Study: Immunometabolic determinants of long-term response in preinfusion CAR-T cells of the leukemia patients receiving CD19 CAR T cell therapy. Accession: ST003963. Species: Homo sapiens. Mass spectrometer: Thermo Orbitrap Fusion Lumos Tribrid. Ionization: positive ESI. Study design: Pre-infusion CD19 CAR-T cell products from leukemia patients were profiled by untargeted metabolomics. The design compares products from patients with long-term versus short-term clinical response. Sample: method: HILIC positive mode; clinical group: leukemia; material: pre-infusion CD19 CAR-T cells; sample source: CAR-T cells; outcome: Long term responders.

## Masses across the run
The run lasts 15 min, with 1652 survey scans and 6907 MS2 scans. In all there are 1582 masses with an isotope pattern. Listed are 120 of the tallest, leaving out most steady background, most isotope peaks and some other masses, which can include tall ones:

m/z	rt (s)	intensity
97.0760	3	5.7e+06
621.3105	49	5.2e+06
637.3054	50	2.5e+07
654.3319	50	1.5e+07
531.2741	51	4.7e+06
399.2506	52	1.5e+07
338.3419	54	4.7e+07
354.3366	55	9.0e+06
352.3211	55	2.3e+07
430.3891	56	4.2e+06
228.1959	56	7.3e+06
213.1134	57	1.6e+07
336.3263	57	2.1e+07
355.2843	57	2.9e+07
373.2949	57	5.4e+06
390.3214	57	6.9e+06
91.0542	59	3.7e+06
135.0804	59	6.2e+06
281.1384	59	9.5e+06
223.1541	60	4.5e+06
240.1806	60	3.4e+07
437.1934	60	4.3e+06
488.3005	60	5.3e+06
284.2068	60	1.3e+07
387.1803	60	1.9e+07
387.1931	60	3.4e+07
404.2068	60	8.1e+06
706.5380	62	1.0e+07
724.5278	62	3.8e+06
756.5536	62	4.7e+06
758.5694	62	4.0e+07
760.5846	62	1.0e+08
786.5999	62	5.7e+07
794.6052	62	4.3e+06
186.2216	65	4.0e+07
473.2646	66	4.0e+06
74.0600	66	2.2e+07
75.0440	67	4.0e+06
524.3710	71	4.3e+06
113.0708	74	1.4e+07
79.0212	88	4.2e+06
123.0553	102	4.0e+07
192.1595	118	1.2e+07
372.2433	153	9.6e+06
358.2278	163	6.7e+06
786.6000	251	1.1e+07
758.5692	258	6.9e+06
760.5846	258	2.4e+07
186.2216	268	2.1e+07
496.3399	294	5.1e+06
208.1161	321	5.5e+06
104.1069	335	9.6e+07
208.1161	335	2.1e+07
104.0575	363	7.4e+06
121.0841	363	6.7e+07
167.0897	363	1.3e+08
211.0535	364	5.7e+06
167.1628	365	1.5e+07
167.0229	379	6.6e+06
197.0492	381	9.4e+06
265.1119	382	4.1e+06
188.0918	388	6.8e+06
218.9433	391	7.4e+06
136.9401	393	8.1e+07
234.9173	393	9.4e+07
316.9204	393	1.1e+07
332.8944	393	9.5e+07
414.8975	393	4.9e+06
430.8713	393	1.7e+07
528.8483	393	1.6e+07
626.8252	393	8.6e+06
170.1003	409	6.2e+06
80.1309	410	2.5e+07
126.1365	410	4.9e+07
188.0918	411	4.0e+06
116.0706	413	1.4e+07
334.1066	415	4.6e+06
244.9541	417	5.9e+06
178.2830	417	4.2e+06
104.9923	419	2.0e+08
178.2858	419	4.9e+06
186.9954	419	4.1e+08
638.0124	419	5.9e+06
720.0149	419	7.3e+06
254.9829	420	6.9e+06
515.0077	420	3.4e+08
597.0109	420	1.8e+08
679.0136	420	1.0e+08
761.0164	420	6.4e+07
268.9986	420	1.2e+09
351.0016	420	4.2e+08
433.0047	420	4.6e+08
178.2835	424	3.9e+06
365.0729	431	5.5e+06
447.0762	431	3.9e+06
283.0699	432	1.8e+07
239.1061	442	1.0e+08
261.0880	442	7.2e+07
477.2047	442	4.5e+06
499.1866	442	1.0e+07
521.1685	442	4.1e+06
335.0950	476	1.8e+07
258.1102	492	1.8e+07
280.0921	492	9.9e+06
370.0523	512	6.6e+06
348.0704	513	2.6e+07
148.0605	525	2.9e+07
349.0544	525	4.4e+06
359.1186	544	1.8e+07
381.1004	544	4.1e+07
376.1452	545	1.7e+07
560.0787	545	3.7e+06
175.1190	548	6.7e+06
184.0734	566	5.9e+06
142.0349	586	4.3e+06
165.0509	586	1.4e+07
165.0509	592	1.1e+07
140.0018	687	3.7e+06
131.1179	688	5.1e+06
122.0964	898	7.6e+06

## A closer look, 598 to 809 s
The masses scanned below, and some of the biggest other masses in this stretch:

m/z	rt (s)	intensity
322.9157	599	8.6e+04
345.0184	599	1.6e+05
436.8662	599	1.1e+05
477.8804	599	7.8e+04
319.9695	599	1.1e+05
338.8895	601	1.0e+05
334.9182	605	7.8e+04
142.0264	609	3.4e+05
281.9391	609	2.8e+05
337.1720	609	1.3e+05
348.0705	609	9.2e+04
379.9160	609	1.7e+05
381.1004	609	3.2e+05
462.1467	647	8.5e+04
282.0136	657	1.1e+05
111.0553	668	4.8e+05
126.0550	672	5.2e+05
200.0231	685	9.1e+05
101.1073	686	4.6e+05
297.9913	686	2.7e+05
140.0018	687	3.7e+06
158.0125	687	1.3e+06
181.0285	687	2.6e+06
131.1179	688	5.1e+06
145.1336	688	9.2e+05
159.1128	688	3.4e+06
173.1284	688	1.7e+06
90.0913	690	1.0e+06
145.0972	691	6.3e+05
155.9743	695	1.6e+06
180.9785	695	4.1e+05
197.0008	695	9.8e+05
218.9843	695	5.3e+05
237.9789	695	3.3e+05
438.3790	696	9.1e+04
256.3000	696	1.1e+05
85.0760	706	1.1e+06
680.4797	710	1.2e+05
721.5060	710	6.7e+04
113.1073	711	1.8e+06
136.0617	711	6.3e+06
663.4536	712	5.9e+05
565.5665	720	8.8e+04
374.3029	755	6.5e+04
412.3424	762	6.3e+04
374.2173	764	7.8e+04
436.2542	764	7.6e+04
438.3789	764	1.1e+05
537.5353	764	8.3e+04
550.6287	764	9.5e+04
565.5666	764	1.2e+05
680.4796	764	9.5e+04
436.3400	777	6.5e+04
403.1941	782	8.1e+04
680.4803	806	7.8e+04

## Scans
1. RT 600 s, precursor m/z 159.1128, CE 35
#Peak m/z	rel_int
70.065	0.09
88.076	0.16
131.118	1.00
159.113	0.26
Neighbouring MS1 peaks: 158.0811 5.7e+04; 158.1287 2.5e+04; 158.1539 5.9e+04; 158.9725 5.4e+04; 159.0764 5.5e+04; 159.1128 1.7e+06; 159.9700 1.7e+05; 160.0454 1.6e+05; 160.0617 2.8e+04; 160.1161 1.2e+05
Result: [M+H]+ of C7H14N2O2, probably 4-(2-hydroxyethyl)piperazine-1-carbaldehyde, O=CN1CCN(CCO)CC1. (p = 0.74). Likely class: Diazinanes.
Ranked candidates for C7H14N2O2 [M+H]+:
4-(2-hydroxyethyl)piperazine-1-carbaldehyde, O=CN1CCN(CCO)CC1 (74%)
1-(2-hydroxyethyl)-3-methylpiperazin-2-one, CC1NCCN(CCO)C1=O (3%)
none of these (23%)
Peak assignments:
70.065 C4H8N+ loss of C3H7NO2
88.076 C4H10NO+ loss of C3H5NO
131.118 C6H15N2O+ loss of CO
159.113 C7H15N2O2+ precursor

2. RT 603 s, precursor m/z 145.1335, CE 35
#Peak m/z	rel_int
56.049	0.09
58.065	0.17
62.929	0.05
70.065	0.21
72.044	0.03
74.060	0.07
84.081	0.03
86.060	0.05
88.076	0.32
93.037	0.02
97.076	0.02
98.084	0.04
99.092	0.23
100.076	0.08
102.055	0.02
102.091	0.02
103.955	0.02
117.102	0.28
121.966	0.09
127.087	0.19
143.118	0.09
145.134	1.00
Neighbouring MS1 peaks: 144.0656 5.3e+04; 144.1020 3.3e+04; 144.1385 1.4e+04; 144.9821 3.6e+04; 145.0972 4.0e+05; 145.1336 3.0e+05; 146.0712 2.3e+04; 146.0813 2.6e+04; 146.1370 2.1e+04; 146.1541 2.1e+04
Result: Ion C7H17N2O+, likely [M+H]+ of C7H16N2O; structure open. (p = 0.99).
Ranked candidates for C7H16N2O [M+H]+:
2-(4-methylpiperazin-1-yl)ethanol, CN1CCN(CCO)CC1 (50%)
2-(1,4-diazepan-1-yl)ethanol, OCCN1CCCNCC1 (9%)
none of these (41%)
Peak assignments:
56.049 C3H6N+ loss of C4H11NO
58.065 C3H8N+ loss of C4H9NO
70.065 C4H8N+ loss of C3H9NO
72.044 C3H6NO+ loss of C4H11N
74.060 C3H8NO+ loss of C4H9N
84.081 C5H10N+ loss of C2H7NO
86.060 C4H8NO+ loss of C3H9N
88.076 C4H10NO+ loss of C3H7N
97.076 C5H9N2+
99.092 C5H11N2+ loss of C2H6O
100.076 C5H10NO+ loss of C2H7N
102.091 C5H12NO+ loss of C2H5N
117.102 C5H13N2O+ loss of C2H4
145.134 C7H17N2O+ precursor

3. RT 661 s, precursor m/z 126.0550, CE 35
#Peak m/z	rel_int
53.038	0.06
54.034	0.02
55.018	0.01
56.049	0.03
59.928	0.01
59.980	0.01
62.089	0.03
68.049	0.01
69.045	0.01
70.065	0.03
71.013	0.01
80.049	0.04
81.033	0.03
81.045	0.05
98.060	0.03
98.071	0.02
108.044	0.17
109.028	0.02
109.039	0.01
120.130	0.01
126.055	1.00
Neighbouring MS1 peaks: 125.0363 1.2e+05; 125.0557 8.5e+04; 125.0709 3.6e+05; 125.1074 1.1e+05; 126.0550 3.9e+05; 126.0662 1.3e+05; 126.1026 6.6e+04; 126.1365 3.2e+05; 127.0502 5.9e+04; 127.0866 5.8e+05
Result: The ion is C6H8NO2+. (p = 0.99).
Peak assignments:
53.038 C4H5+ loss of C2H3NO2
54.034 C3H4N+ loss of C3H4O2
55.018 C3H3O+ loss of C3H5NO
56.049 C3H6N+ loss of C3H2O2
68.049 C4H6N+ loss of C2H2O2
70.065 C4H8N+ loss of C2O2
71.013 C3H3O2+ loss of C3H5N
80.049 C5H6N+ loss of CH2O2
81.033 C5H5O+ loss of CH3NO
98.060 C5H8NO+ loss of CO
108.044 C6H6NO+ loss of H2O
109.028 C6H5O2+ loss of NH3
126.055 C6H8NO2+ precursor

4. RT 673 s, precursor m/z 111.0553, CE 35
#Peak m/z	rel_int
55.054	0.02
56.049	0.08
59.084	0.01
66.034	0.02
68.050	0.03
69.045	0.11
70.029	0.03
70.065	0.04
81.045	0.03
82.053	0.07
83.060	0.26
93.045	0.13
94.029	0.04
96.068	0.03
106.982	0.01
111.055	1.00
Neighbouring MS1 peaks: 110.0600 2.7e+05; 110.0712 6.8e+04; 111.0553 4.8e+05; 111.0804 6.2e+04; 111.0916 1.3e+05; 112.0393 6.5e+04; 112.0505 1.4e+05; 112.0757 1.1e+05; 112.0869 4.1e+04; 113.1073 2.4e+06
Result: Ion C5H7N2O+, likely [M+H]+ of C5H6N2O; structure open. (p = 0.97).
Ranked candidates for C5H6N2O [M+H]+:
1-(1H-imidazol-5-yl)ethanone, CC(=O)c1cnc[nH]1 (6%)
4-methylpyrimidin-2-ol, Cc1ccnc(=O)[nH]1 (4%)
4-amino-1H-pyridin-2-one, Nc1cc[nH]c(=O)c1 (3%)
1,2-diazabicyclo[3.2.0]hept-3-en-6-one, O=C1CN2NC=CC12 (3%)
none of these (84%)
Peak assignments:
55.054 C4H7+ loss of CN2O
56.049 C3H6N+ loss of C2HNO
66.034 C4H4N+ loss of CH3NO
68.050 C4H6N+ loss of HNCO
69.045 C3H5N2+ loss of C2H2O
70.029 C3H4NO+ loss of C2H3N
81.045 C4H5N2+ loss of CH2O
83.060 C4H7N2+ loss of CO
93.045 C5H5N2+ loss of H2O
94.029 C5H4NO+ loss of NH3
111.055 C5H7N2O+ precursor

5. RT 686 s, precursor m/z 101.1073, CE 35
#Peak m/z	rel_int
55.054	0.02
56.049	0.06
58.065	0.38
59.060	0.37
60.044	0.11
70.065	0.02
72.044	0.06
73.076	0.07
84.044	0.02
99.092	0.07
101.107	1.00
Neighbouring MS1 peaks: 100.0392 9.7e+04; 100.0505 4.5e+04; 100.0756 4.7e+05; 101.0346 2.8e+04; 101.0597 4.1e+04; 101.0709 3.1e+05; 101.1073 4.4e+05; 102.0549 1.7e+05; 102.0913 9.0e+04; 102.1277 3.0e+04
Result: Ion C5H13N2+, likely [M+H]+ of C5H12N2; structure open. (p = 1.00).
Ranked candidates for C5H12N2 [M+H]+:
N-Methylpiperazine, CN1CCNCC1 (19%)
1,4-Diazacycloheptane, C1CNCCNC1 (6%)
none of these (75%)
Peak assignments:
55.054 C4H7+ loss of CH6N2
56.049 C3H6N+ loss of C2H7N
58.065 C3H8N+ loss of C2H5N
59.060 C2H7N2+ loss of C3H6
70.065 C4H8N+ loss of CH5N
73.076 C3H9N2+ loss of C2H4
101.107 C5H13N2+ precursor

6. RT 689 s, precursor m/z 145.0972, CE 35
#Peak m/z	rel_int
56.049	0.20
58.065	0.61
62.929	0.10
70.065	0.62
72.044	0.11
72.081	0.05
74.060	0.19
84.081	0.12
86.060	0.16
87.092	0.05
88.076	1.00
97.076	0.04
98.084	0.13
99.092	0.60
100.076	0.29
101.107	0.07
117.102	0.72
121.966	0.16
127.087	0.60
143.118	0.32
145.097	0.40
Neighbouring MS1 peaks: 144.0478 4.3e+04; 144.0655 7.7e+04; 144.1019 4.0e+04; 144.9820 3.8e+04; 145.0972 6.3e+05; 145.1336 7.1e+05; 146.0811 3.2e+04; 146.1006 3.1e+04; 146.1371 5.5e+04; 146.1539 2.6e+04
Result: Ion C6H13N2O2+, likely [M+H]+ of C6H12N2O2; structure open. (p = 0.97). Likely class: Carboxylic acids and derivatives.
Ranked candidates for C6H12N2O2 [M+H]+:
1-(2-hydroxyethyl)piperazin-2-one, O=C1CNCCN1CCO (34%)
4-(2-hydroxyethyl)piperazin-2-one, O=C1CN(CCO)CCN1 (10%)
none of these (56%)
Peak assignments:
56.049 C3H6N+ loss of C3H7NO2
58.065 C3H8N+ loss of C3H5NO2
70.065 C4H8N+ loss of C2H5NO2
72.044 C3H6NO+ loss of C3H7NO
72.081 C4H10N+ loss of C2H3NO2
74.060 C3H8NO+ loss of C3H5NO
84.081 C5H10N+ loss of CH3NO2
86.060 C4H8NO+ loss of C2H5NO
87.092 C4H11N2+ loss of C2H2O2
88.076 C4H10NO+ loss of C2H3NO
97.076 C5H9N2+ loss of CH4O2
99.092 C5H11N2+ loss of CH2O2
100.076 C5H10NO+ loss of CH3NO
101.107 C5H13N2+ loss of CO2
117.102 C5H13N2O+ loss of CO
127.087 C6H11N2O+ loss of H2O
145.097 C6H13N2O2+ precursor

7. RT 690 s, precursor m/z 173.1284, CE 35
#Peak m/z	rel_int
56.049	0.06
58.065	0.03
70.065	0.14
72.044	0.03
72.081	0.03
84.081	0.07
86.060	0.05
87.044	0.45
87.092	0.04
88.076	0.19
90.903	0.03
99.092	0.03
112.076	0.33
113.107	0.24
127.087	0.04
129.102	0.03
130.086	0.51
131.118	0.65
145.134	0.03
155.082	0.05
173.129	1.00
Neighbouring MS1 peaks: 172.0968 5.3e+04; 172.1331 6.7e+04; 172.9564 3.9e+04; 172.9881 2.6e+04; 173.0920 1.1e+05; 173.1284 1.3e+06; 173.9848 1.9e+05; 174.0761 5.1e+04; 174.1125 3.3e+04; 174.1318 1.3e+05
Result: The ion is C8H17N2O2+. (p = 1.00).
Peak assignments:
56.049 C3H6N+
58.065 C3H8N+
70.065 C4H8N+
72.044 C3H6NO+
72.081 C4H10N+
84.081 C5H10N+ loss of C3H7NO2
86.060 C4H8NO+ loss of C4H9NO
87.044 C4H7O2+ loss of C4H10N2
87.092 C4H11N2+ loss of C4H6O2
88.076 C4H10NO+ loss of C4H7NO
99.092 C5H11N2+ loss of C3H6O2
112.076 C6H10NO+ loss of C2H7NO
113.107 C6H13N2+ loss of C2H4O2
127.087 C6H11N2O+ loss of C2H6O
129.102 C6H13N2O+ loss of C2H4O
130.086 C6H12NO2+ loss of C2H5N
131.118 C6H15N2O+ loss of C2H2O
145.134 C7H17N2O+ loss of CO
173.129 C8H17N2O2+ precursor

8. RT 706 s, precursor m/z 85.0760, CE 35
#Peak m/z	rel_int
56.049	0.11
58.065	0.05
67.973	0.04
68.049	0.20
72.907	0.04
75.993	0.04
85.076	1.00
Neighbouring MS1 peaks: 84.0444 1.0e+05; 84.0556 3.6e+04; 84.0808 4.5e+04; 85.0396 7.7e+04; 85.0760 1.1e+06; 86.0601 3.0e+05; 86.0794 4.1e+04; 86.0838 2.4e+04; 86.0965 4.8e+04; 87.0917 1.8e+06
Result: The ion is C4H9N2+. (p = 1.00).
Peak assignments:
56.049 C3H6N+ loss of CH3N
58.065 C3H8N+ loss of HCN
68.049 C4H6N+ loss of NH3
85.076 C4H9N2+ precursor

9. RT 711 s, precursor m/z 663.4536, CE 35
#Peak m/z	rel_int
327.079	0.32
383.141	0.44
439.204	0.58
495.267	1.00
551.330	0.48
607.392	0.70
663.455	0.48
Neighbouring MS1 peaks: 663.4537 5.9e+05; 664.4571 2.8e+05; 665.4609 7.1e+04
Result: Level 3: C42H63O4P | [M+H]+ | Tris(2,4-di-tert-butylphenyl)phosphate or isomer | CC(C)(C)c1ccc(OP(=O)(Oc2ccc(C(C)(C)C)cc2C(C)(C)C)Oc2ccc(C(C)(C)C)cc2C(C)(C)C)c(C(C)(C)C)c1. (Organic phosphoric acids and derivatives).
Peak assignments:
383.141 C22H24O4P+
439.204 C26H32O4P+
495.267 C30H40O4P+
551.330 C34H48O4P+
607.392 C38H56O4P+ loss of C4H8
663.455 C42H64O4P+ precursor

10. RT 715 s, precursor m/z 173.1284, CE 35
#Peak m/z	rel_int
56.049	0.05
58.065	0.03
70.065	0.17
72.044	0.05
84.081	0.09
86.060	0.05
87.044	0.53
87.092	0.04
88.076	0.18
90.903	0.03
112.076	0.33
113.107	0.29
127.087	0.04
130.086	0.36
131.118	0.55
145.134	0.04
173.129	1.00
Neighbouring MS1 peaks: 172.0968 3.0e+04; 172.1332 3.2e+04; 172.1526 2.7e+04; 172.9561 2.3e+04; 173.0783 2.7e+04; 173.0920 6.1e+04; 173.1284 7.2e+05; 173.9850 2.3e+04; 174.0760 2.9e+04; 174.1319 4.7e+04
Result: The ion is C8H17N2O2+. (p = 1.00).
Peak assignments:
56.049 C3H6N+
58.065 C3H8N+
70.065 C4H8N+
72.044 C3H6NO+
84.081 C5H10N+ loss of C3H7NO2
86.060 C4H8NO+ loss of C4H9NO
87.044 C4H7O2+ loss of C4H10N2
87.092 C4H11N2+ loss of C4H6O2
88.076 C4H10NO+ loss of C4H7NO
112.076 C6H10NO+ loss of C2H7NO
113.107 C6H13N2+ loss of C2H4O2
127.087 C6H11N2O+ loss of C2H6O
130.086 C6H12NO2+ loss of C2H5N
131.118 C6H15N2O+ loss of C2H2O
145.134 C7H17N2O+ loss of CO
173.129 C8H17N2O2+ precursor

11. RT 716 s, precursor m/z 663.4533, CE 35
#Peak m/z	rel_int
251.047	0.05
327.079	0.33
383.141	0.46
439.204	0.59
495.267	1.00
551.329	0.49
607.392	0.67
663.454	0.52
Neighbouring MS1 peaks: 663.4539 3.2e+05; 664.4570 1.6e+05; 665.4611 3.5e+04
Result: Formula C42H63O4P, ion [M+H]+. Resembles Tris(2,4-di-tert-butylphenyl)phosphate (CC(C)(C)c1ccc(OP(=O)(Oc2ccc(C(C)(C)C)cc2C(C)(C)C)Oc2ccc(C(C)(C)C)cc2C(C)(C)C)c(C(C)(C)C)c1) but not peak for peak; possibly an isomer. Belongs to Organic acids and derivatives > Organic phosphoric acids and derivatives.
Peak assignments:
383.141 C22H24O4P+
439.204 C26H32O4P+
495.267 C30H40O4P+
551.329 C34H48O4P+
607.392 C38H56O4P+ loss of C4H8
663.454 C42H64O4P+ precursor

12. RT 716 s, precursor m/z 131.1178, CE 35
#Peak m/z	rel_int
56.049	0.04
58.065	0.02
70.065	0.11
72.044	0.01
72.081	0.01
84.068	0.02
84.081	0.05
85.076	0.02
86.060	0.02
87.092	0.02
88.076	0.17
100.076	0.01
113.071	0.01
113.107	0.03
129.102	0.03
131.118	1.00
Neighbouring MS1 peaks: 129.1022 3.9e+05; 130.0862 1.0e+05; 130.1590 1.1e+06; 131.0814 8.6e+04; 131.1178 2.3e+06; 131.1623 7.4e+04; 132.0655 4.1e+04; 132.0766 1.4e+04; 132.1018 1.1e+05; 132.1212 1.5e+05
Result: This mass peaks at the same time as that of scan 1, whose fragments include this mass, so it may be a piece broken off in the ion source. From this scan alone: C6H14N2O, [M+H]+: 1-Piperazineethanol or an isomer (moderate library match). OCCN1CCNCC1.
Peak assignments:
56.049 C3H6N+ loss of C3H9NO
58.065 C3H8N+ loss of C3H7NO
70.065 C4H8N+ loss of C2H7NO
84.081 C5H10N+ loss of CH5NO
88.076 C4H10NO+ loss of C2H5N
113.107 C6H13N2+ loss of H2O
131.118 C6H15N2O+ precursor

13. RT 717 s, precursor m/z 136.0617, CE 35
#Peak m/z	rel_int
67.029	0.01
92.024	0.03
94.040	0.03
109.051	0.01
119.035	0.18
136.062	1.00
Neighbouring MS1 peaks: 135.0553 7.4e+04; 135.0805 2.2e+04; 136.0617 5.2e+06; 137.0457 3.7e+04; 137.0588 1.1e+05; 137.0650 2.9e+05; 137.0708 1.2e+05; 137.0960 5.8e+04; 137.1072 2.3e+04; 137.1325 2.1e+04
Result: Putatively Adenine (C5H5N5, [M+H]+): Nc1ncnc2[nH]cnc12. Compound class: Organoheterocyclic compounds / Imidazopyrimidines.
Peak assignments:
67.029 C3H3N2+ loss of C2H3N3
92.024 C4H2N3+ loss of CH4N2
94.040 C4H4N3+ loss of CH2N2
109.051 C4H5N4+ loss of HCN
119.035 C5H3N4+ loss of NH3
136.062 C5H6N5+ precursor

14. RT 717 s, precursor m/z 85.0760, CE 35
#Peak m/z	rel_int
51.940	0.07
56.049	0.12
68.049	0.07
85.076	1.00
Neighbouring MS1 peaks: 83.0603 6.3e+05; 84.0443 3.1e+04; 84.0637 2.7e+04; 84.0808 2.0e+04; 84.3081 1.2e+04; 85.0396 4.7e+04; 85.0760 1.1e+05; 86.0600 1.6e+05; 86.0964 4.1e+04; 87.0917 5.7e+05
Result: The ion is C4H9N2+. Possibly formed in the source. (p = 0.99).
Peak assignments:
56.049 C3H6N+ loss of CH3N
68.049 C4H6N+ loss of NH3
85.076 C4H9N2+ precursor

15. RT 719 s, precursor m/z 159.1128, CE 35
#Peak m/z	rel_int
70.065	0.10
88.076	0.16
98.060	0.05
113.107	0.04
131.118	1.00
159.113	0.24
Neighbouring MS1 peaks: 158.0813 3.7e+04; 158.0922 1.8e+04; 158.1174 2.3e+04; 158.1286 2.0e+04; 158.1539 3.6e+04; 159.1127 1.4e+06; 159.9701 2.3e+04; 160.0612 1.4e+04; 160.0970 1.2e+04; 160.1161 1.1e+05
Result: The ion is C7H15N2O2+. (p = 1.00). Likely class: Diazinanes.
Peak assignments:
70.065 C4H8N+ loss of C3H7NO2
88.076 C4H10NO+ loss of C3H5NO
98.060 C5H8NO+ loss of C2H7NO
113.107 C6H13N2+ loss of CH2O2
131.118 C6H15N2O+ loss of CO
159.113 C7H15N2O2+ precursor

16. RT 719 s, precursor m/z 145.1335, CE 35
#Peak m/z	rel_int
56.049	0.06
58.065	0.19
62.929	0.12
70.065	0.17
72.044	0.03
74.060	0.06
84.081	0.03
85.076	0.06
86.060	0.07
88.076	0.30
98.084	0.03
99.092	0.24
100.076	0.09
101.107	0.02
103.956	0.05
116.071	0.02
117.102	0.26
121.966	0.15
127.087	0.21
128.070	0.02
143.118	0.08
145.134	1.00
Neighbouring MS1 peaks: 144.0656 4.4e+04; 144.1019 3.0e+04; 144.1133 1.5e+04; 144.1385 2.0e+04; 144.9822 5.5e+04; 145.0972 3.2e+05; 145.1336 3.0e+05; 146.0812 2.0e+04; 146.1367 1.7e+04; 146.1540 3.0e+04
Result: Ion C7H17N2O+, likely [M+H]+ of C7H16N2O; structure open. (p = 0.99).
Ranked candidates for C7H16N2O [M+H]+:
2-(4-methylpiperazin-1-yl)ethanol, CN1CCN(CCO)CC1 (50%)
2-(1,4-diazepan-1-yl)ethanol, OCCN1CCCNCC1 (9%)
none of these (41%)
Peak assignments:
56.049 C3H6N+ loss of C4H11NO
58.065 C3H8N+ loss of C4H9NO
70.065 C4H8N+ loss of C3H9NO
72.044 C3H6NO+ loss of C4H11N
74.060 C3H8NO+ loss of C4H9N
84.081 C5H10N+ loss of C2H7NO
85.076 C4H9N2+ loss of C3H8O
86.060 C4H8NO+ loss of C3H9N
88.076 C4H10NO+ loss of C3H7N
99.092 C5H11N2+ loss of C2H6O
100.076 C5H10NO+ loss of C2H7N
101.107 C5H13N2+ loss of C2H4O
117.102 C5H13N2O+ loss of C2H4
145.134 C7H17N2O+ precursor

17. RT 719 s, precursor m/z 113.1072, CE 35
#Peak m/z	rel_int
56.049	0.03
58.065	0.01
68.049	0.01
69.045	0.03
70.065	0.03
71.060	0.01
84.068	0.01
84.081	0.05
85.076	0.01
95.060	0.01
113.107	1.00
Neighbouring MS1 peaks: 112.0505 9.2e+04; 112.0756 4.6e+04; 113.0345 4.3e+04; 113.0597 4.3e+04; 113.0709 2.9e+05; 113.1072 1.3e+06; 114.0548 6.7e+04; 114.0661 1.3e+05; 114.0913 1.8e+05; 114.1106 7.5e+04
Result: Formula C6H12N2, ion [M+H]+. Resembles 1,4-Diazabicyclo[2.2.2]octane (C1CN2CCN1CC2) but not peak for peak; possibly an isomer. Class: Organoheterocyclic compounds / Diazinanes.
Peak assignments:
56.049 C3H6N+ loss of C3H7N
58.065 C3H8N+ loss of C3H5N
70.065 C4H8N+ loss of C2H5N
84.081 C5H10N+ loss of CH3N
113.107 C6H13N2+ precursor

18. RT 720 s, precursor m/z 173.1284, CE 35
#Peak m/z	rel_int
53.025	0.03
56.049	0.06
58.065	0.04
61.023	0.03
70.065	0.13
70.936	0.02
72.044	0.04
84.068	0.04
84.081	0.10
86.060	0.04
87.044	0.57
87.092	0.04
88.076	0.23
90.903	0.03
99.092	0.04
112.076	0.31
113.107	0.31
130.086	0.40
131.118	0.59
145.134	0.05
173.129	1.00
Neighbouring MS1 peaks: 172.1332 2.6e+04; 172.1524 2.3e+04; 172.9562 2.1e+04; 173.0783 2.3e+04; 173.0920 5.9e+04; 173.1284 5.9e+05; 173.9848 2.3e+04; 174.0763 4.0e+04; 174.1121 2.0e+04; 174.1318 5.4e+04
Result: The ion is C8H17N2O2+. (p = 1.00).
Peak assignments:
56.049 C3H6N+
58.065 C3H8N+
70.065 C4H8N+
72.044 C3H6NO+
84.081 C5H10N+ loss of C3H7NO2
86.060 C4H8NO+ loss of C4H9NO
87.044 C4H7O2+ loss of C4H10N2
87.092 C4H11N2+ loss of C4H6O2
88.076 C4H10NO+ loss of C4H7NO
99.092 C5H11N2+ loss of C3H6O2
112.076 C6H10NO+ loss of C2H7NO
113.107 C6H13N2+ loss of C2H4O2
130.086 C6H12NO2+ loss of C2H5N
131.118 C6H15N2O+ loss of C2H2O
145.134 C7H17N2O+ loss of CO
173.129 C8H17N2O2+ precursor

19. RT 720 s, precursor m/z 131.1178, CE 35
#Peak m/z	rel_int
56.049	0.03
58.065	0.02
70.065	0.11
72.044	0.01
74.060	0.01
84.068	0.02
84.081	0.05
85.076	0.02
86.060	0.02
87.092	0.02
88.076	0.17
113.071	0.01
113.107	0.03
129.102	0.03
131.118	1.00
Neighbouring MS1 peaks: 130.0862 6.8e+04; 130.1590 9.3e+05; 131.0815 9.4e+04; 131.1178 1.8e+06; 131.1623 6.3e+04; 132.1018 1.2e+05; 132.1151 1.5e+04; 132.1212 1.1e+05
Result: This mass peaks at the same time as that of scan 1, which has this ion among its fragments, so it may be a piece broken off in the ion source. From this scan alone: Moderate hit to 1-Piperazineethanol, OCCN1CCNCC1; C6H14N2O as [M+H]+. The formula is firmer than the structure.
Peak assignments:
56.049 C3H6N+ loss of C3H9NO
58.065 C3H8N+ loss of C3H7NO
70.065 C4H8N+ loss of C2H7NO
84.081 C5H10N+ loss of CH5NO
88.076 C4H10NO+ loss of C2H5N
113.107 C6H13N2+ loss of H2O
131.118 C6H15N2O+ precursor

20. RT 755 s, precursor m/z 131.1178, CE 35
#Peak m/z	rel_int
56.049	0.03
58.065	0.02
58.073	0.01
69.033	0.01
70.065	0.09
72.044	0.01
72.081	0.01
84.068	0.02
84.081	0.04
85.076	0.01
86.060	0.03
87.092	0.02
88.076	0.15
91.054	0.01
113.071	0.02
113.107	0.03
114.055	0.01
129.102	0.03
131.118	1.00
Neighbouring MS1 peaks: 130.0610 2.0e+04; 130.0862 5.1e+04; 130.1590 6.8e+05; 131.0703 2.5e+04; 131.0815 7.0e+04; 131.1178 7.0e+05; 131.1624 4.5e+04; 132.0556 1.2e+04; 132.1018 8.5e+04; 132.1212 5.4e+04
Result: This mass peaks at the same time as that of scan 1, which has this ion among its fragments, so it may be a piece broken off in the ion source. Without that clue: [M+H]+ of C6H14N2O. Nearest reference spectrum 1-Piperazineethanol, C1CNCCN1CCO; the fit is partial, so an isomer is as likely.
Peak assignments:
56.049 C3H6N+ loss of C3H9NO
58.065 C3H8N+ loss of C3H7NO
70.065 C4H8N+ loss of C2H7NO
84.081 C5H10N+ loss of CH5NO
88.076 C4H10NO+ loss of C2H5N
113.107 C6H13N2+ loss of H2O
131.118 C6H15N2O+ precursor

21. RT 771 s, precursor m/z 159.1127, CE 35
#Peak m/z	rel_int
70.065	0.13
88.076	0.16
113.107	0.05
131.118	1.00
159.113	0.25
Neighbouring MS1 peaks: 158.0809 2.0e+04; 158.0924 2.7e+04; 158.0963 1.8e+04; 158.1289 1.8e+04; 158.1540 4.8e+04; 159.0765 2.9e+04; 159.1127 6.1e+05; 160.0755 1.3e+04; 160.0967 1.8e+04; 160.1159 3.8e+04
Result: The ion is C7H15N2O2+. (p = 1.00). Likely class: Diazinanes.
Peak assignments:
70.065 C4H8N+ loss of C3H7NO2
88.076 C4H10NO+ loss of C3H5NO
113.107 C6H13N2+ loss of CH2O2
131.118 C6H15N2O+ loss of CO
159.113 C7H15N2O2+ precursor

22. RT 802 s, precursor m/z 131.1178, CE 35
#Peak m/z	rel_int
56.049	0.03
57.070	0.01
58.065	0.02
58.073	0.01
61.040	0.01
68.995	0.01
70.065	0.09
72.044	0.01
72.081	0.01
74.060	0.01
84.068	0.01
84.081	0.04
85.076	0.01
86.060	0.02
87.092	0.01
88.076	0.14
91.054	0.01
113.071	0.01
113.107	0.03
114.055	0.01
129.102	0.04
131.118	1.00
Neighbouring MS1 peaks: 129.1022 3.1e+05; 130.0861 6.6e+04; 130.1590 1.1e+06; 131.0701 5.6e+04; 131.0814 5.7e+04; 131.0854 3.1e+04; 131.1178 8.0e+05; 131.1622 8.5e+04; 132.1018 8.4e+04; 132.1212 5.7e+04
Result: This mass peaks at the same time as that of scan 1, whose fragments include this mass, so it may be a piece formed before the scan. Going by this scan only: C6H14N2O, [M+H]+: 1-Piperazineethanol or an isomer (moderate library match). OCCN1CCNCC1.
Peak assignments:
56.049 C3H6N+ loss of C3H9NO
58.065 C3H8N+ loss of C3H7NO
70.065 C4H8N+ loss of C2H7NO
84.081 C5H10N+ loss of CH5NO
88.076 C4H10NO+ loss of C2H5N
113.107 C6H13N2+ loss of H2O
131.118 C6H15N2O+ precursor

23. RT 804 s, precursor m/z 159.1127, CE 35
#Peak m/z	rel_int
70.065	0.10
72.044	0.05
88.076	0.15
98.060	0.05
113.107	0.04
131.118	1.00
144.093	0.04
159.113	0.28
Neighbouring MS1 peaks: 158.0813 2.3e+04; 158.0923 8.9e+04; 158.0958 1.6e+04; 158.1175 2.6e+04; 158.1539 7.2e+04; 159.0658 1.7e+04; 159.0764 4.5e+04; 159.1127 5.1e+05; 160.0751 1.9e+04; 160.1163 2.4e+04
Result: The ion is C7H15N2O2+. (p = 1.00). Likely class: Diazinanes.
Peak assignments:
70.065 C4H8N+ loss of C3H7NO2
72.044 C3H6NO+ loss of C4H9NO
88.076 C4H10NO+ loss of C3H5NO
98.060 C5H8NO+ loss of C2H7NO
113.107 C6H13N2+ loss of CH2O2
131.118 C6H15N2O+ loss of CO
159.113 C7H15N2O2+ precursor

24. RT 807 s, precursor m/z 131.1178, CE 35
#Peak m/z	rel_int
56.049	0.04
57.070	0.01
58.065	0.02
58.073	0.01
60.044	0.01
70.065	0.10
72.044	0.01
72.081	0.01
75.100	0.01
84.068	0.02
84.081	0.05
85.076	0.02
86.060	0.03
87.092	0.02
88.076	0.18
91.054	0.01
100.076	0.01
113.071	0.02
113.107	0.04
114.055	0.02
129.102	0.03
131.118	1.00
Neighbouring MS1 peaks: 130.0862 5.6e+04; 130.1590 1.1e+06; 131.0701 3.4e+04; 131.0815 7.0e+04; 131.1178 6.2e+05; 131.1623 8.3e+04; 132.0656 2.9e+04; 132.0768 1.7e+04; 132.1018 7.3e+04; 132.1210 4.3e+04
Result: This mass peaks at the same time as that of scan 1, which has this ion among its fragments, so it may be a piece broken off in the ion source. From this scan alone: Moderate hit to 1-Piperazineethanol, OCCN1CCNCC1; C6H14N2O as [M+H]+. The formula is firmer than the structure.
Peak assignments:
56.049 C3H6N+ loss of C3H9NO
58.065 C3H8N+ loss of C3H7NO
70.065 C4H8N+ loss of C2H7NO
84.081 C5H10N+ loss of CH5NO
88.076 C4H10NO+ loss of C2H5N
113.107 C6H13N2+ loss of H2O
131.118 C6H15N2O+ precursor

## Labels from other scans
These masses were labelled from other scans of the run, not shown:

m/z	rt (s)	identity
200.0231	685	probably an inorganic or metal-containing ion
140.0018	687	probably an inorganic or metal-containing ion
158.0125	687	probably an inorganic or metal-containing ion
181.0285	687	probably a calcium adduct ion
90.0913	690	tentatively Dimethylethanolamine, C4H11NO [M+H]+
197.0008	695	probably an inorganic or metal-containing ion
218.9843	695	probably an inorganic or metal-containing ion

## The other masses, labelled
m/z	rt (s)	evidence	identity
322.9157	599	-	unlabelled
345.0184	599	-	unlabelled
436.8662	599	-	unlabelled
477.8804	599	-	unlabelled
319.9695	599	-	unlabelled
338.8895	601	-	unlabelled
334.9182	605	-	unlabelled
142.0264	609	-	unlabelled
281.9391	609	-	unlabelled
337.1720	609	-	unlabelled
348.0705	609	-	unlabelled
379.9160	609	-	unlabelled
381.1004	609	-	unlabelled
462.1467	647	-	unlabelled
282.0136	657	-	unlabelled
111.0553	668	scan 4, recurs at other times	probably C5H6N2O [M+H]+ (perhaps background, or a peak's tail)
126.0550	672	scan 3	C6H8NO2+
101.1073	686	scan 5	probably C5H12N2 [M+H]+
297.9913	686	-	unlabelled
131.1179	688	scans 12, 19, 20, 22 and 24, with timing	tentatively 1-Piperazineethanol or an isomer, C6H14N2O [M+H]+, usually a lab contaminant, though it may just be an in-source fragment of the molecule that gives 159.1128 (likely 4-(2-hydroxyethyl)piperazine-1-carbaldehyde), usually a lab contaminant
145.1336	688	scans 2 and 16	probably C7H16N2O [M+H]+
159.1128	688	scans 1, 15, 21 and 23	likely 4-(2-hydroxyethyl)piperazine-1-carbaldehyde, C7H14N2O2 [M+H]+, usually a lab contaminant
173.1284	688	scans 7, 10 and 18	C8H17N2O2+
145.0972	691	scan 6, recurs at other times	probably C6H12N2O2 [M+H]+ (perhaps background, or a peak's tail)
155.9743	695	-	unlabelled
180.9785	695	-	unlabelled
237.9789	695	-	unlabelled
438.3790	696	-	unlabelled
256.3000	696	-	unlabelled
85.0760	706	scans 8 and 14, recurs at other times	C4H9N2+ (perhaps background, or a peak's tail)
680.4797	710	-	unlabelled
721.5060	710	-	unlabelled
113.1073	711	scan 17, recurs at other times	tentatively 1,4-Diazabicyclo[2.2.2]octane or an isomer, C6H12N2 [M+H]+, usually a lab contaminant (perhaps background, or a peak's tail)
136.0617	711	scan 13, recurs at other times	putatively Adenine, C5H5N5 [M+H]+ (perhaps background, or a peak's tail)
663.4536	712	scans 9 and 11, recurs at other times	tentatively Tris(2,4-di-tert-butylphenyl)phosphate or an isomer, C42H63O4P [M+H]+, usually a lab contaminant (perhaps background, or a peak's tail)
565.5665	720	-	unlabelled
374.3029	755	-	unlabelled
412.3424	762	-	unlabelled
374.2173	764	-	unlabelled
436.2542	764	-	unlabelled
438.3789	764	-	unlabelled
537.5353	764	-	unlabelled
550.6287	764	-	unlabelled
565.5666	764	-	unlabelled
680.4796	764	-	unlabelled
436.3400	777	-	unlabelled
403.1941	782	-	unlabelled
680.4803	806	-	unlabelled